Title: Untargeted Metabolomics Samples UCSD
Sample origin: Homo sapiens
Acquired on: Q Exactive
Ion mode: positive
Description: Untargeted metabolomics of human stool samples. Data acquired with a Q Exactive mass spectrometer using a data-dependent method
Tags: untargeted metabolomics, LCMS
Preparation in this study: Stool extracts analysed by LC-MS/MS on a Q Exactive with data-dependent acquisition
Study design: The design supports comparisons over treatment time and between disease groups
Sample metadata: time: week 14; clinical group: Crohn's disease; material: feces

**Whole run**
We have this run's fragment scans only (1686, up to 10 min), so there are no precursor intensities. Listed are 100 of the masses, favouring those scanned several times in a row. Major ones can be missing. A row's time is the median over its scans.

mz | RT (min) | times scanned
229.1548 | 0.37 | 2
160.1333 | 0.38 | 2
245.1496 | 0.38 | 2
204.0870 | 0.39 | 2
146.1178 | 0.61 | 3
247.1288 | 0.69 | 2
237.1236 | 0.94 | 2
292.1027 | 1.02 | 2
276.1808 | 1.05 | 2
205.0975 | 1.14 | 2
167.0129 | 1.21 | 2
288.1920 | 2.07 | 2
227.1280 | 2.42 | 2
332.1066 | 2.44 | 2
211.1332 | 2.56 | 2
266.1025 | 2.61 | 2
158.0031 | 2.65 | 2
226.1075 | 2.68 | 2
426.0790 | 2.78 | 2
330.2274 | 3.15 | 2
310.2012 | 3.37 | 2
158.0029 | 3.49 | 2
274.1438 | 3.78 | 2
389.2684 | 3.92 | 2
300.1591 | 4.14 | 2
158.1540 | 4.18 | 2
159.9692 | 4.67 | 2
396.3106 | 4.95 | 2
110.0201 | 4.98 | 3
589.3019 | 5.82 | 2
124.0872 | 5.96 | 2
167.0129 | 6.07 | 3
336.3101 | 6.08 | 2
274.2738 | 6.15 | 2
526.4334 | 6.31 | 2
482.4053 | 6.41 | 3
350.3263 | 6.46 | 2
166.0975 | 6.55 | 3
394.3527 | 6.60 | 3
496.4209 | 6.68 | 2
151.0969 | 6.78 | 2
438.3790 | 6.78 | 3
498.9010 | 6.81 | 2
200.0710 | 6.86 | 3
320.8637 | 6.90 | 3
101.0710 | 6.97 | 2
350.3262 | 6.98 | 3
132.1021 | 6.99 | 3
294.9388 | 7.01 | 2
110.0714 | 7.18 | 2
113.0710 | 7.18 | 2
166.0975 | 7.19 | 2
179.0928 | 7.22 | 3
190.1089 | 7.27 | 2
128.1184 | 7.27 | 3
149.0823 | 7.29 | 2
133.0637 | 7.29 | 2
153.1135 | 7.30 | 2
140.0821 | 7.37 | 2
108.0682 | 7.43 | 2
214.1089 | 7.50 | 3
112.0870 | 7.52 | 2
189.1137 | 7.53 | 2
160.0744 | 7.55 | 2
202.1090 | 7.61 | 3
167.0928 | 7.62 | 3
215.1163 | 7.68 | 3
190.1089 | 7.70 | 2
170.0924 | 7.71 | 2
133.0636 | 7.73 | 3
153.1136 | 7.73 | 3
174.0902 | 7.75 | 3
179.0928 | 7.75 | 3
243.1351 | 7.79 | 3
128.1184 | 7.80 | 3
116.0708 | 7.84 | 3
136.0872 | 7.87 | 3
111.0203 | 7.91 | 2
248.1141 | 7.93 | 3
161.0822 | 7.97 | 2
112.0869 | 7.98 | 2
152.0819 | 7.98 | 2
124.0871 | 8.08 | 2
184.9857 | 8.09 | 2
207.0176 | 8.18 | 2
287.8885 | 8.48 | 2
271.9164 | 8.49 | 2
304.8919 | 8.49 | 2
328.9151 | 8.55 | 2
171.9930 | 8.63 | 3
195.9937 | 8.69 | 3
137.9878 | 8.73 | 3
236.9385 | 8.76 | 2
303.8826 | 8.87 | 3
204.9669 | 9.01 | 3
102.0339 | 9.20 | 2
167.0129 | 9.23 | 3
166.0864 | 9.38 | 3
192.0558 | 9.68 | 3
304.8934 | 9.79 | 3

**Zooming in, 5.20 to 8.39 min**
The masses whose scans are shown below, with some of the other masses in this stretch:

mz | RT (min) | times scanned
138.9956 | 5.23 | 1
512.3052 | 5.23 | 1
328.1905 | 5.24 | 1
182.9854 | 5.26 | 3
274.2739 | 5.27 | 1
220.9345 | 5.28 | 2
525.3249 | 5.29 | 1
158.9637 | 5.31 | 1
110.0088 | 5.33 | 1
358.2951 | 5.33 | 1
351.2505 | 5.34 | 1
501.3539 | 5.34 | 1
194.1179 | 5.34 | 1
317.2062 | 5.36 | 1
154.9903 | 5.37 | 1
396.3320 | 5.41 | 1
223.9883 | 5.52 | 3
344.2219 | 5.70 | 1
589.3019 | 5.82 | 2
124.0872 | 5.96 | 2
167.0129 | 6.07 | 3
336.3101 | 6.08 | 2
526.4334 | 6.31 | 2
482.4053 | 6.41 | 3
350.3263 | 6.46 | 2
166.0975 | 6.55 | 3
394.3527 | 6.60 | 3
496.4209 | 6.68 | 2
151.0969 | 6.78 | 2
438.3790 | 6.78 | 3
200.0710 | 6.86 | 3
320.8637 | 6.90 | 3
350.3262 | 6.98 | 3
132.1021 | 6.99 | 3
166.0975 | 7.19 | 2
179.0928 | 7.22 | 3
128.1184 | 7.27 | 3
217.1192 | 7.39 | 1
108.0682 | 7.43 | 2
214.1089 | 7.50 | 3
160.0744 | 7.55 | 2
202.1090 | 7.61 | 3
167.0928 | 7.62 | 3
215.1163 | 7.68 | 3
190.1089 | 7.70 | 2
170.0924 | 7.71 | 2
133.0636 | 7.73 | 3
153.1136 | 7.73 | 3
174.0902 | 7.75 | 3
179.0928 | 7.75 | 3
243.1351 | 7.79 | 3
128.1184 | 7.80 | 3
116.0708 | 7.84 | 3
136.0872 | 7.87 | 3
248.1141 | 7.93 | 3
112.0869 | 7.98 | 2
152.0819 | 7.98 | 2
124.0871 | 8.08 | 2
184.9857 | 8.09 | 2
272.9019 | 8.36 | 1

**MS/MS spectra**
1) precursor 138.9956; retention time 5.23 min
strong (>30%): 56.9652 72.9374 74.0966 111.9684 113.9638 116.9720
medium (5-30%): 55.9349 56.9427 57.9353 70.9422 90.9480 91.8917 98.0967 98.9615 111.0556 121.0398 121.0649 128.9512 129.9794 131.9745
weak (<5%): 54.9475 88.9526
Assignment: Likely inorganic or metal-containing ion. Estimated probability 0.80.

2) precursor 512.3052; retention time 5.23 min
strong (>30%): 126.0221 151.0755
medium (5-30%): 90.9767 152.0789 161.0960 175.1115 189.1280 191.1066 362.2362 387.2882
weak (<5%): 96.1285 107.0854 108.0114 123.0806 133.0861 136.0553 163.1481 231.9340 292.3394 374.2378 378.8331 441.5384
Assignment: Peaks explained: 191.1066 C12H15O2+, 189.1280 C13H17O+, 175.1115 C12H15O+, 161.0960 C11H13O+, 151.0755 C9H11O2+, 126.0221 C2H8NO3S+. Ion C27H46NO6S+, likely [M+H]+ of C27H45NO6S; structure open. Estimated probability 0.82.
Candidates for C27H45NO6S [M+H]+, with the chance of each:
Cc1c(O)cc2c(c1C)OC(C)(CCCC(C)CCCC(C)CCC(=O)NCCS(=O)(=O)O)CC2 (in silico): 17%
not listed: 83%

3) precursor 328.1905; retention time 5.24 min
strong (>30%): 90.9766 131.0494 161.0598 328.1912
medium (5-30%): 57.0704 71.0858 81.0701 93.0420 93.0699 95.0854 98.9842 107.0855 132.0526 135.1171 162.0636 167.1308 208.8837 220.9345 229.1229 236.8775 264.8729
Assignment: Fragments: 161.0598 C10H9O2+, 131.0494 C9H7O+, 107.0855 C8H11+, 57.0704 C4H9+. The ion is C20H26NO3+. Estimated probability 0.99. Likely class: Benzodioxoles.

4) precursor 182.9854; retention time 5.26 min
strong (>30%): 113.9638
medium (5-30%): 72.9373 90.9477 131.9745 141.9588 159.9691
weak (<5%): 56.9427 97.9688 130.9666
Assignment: Likely inorganic or metal-containing ion. Estimated probability 0.80.

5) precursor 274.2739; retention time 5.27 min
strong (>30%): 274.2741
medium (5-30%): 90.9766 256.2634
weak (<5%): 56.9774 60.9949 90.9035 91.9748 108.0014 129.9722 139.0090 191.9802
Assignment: Mass differences fit H2O to 256.2634. Best ion formula, uncertain: C16H36NO2+.

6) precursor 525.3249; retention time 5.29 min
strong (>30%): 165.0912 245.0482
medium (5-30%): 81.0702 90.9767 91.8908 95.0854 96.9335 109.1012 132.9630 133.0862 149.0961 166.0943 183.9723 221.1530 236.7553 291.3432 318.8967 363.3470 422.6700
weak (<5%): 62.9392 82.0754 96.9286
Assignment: Best ion formula, uncertain: C29H49O6S+. Estimated probability 0.60.

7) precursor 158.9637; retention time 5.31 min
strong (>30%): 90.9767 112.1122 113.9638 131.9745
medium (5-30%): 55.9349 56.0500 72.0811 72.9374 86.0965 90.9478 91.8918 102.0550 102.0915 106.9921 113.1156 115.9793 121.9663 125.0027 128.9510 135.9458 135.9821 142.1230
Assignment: Likely salt cluster ion. Estimated probability 0.80.

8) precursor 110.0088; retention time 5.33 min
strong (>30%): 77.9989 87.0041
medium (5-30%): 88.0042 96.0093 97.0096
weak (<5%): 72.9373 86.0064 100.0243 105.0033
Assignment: Reads as magnesium adduct ion (MgC3H4NO2+). Estimated probability 0.94.

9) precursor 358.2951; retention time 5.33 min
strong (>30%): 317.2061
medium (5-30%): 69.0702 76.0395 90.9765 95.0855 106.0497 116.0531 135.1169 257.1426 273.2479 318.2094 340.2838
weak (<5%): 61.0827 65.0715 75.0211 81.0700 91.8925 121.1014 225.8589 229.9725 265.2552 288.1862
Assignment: The ion is C20H40NO4+. This scan alone may not settle the call. Much of the strong signal is not assigned to this ion.

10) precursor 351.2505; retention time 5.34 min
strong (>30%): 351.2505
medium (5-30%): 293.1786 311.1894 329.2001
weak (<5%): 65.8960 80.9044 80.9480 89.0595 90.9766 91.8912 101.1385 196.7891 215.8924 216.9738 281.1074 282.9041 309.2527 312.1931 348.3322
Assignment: The ion is C19H36NaO4+. Another ion of the same compound would help confirm this.

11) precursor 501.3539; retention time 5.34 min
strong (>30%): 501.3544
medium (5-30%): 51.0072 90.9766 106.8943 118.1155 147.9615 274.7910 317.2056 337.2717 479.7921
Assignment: Best ion formula, uncertain: C29H50NaO5+. Another ion of the same compound would help confirm this.

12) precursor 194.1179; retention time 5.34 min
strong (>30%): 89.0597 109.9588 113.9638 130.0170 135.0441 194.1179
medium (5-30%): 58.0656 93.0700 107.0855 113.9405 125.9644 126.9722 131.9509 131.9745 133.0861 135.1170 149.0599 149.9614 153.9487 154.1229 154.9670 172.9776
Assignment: Mass differences fit C2H7N to 149.0599, C3H9N to 135.0441. Best ion formula, uncertain: C11H16NO2+.

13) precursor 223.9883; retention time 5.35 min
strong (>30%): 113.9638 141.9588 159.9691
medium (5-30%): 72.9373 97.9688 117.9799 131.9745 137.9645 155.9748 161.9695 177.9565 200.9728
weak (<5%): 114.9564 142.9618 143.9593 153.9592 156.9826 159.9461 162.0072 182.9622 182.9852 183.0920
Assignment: Likely inorganic or metal-containing ion. Estimated probability 0.80.

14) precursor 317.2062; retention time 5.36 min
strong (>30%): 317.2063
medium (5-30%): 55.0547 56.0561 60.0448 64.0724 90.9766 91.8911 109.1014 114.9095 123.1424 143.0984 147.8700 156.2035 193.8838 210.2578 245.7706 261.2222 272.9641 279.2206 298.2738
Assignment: Small ions: 109.1014 C8H13+, 60.0448 C2H6NO+, 55.0547 C4H7+. No confident formula. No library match.

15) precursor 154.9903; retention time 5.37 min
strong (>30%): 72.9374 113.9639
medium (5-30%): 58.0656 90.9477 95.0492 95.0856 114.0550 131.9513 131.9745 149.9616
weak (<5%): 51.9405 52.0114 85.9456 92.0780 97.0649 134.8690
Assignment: Likely inorganic or metal-containing ion. Estimated probability 0.80.

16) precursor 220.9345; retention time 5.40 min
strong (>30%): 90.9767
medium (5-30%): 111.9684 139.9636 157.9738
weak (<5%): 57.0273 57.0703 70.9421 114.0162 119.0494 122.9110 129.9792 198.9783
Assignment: Likely inorganic or metal-containing ion. Estimated probability 0.80.

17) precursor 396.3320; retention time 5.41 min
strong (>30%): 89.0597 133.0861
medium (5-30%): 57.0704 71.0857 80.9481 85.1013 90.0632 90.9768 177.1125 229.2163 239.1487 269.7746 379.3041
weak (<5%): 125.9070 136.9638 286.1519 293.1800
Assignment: [M+NH4]+ of C20H42O6; a weak lead is 2-[2-[2-[2-(2-decoxyethoxy)ethoxy]ethoxy]ethoxy]ethanol, CCCCCCCCCCOCCOCCOCCOCCOCCO or something close to it. Estimated probability 0.51. Likely class: Organooxygen compounds.

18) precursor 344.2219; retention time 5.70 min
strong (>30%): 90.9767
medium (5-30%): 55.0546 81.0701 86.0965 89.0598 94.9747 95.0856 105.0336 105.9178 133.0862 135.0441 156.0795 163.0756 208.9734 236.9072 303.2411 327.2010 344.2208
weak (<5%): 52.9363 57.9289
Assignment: The ion is C21H30NO3+. This scan alone may not settle the call. Much of the strong signal is not assigned to this ion.

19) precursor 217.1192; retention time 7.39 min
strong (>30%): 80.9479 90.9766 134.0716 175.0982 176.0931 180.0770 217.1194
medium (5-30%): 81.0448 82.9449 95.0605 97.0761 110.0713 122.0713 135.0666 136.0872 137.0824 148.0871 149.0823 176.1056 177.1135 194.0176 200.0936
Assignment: Mass differences fit NH3 to 200.0936. Best ion formula, uncertain: C10H13N6+. This spectrum alone may not be enough to confirm it. Estimated probability 0.73.

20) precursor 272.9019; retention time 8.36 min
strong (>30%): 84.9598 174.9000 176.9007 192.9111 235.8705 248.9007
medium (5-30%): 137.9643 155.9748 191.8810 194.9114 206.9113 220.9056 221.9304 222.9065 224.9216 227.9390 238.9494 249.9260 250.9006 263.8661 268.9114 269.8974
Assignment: Likely inorganic or metal-containing ion. Estimated probability 0.80.

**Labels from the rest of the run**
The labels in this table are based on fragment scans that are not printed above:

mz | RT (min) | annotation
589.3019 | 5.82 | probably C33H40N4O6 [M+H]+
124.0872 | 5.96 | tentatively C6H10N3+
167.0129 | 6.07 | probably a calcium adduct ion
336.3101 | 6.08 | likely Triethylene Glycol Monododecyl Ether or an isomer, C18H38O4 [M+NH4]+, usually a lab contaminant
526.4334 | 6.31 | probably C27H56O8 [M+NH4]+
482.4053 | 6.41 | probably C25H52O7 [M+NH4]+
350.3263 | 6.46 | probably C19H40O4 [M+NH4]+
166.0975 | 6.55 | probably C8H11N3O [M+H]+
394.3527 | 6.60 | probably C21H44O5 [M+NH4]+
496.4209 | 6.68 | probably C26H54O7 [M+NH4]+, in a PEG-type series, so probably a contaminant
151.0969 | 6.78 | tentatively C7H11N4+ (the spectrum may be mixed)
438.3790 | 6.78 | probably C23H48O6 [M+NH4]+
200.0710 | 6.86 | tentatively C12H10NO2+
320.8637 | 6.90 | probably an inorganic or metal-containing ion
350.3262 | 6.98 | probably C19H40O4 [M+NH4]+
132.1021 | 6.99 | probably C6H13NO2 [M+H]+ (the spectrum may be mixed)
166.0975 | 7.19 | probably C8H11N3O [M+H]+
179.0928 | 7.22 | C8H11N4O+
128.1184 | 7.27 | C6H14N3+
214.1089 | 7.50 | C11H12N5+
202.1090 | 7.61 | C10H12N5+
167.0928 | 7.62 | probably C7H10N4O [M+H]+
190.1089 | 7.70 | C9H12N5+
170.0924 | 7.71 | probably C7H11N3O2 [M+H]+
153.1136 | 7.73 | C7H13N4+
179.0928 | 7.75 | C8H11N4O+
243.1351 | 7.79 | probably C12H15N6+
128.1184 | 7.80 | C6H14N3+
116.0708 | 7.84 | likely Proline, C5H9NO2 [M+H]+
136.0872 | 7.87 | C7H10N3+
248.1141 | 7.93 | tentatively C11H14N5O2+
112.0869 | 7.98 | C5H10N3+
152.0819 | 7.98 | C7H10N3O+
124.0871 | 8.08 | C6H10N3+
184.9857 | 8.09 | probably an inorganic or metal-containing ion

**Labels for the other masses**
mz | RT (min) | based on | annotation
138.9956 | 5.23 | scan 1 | probably an inorganic or metal-containing ion
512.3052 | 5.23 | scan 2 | probably C27H45NO6S [M+H]+
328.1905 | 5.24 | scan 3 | C20H26NO3+
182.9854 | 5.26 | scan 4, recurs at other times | probably an inorganic or metal-containing ion (perhaps background, or a peak's tail)
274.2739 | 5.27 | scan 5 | tentatively C16H36NO2+
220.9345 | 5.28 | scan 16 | probably an inorganic or metal-containing ion
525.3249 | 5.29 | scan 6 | tentatively C29H49O6S+
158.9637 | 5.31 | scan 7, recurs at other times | probably a salt cluster ion (perhaps background, or a peak's tail)
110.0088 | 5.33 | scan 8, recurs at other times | probably a magnesium adduct ion (perhaps background, or a peak's tail)
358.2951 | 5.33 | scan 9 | probably C20H40NO4+ (the spectrum may be mixed)
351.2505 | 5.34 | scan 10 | probably C19H36NaO4+
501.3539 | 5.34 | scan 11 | tentatively C29H50NaO5+
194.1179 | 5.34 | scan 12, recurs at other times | tentatively C11H16NO2+ (perhaps background, or a peak's tail)
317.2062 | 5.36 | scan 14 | unknown
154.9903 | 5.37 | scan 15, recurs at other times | probably an inorganic or metal-containing ion (perhaps background, or a peak's tail)
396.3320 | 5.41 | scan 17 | tentatively 2-[2-[2-[2-(2-decoxyethoxy)ethoxy]ethoxy]ethoxy]ethanol or an isomer, C20H42O6 [M+NH4]+, usually a lab contaminant
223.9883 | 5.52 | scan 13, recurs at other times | probably an inorganic or metal-containing ion (perhaps background, or a peak's tail)
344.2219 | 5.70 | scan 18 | probably C21H30NO3+ (the spectrum may be mixed)
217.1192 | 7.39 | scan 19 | tentatively C10H13N6+
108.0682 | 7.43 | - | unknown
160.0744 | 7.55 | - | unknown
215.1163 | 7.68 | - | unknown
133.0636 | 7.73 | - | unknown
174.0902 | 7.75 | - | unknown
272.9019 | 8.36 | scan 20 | probably an inorganic or metal-containing ion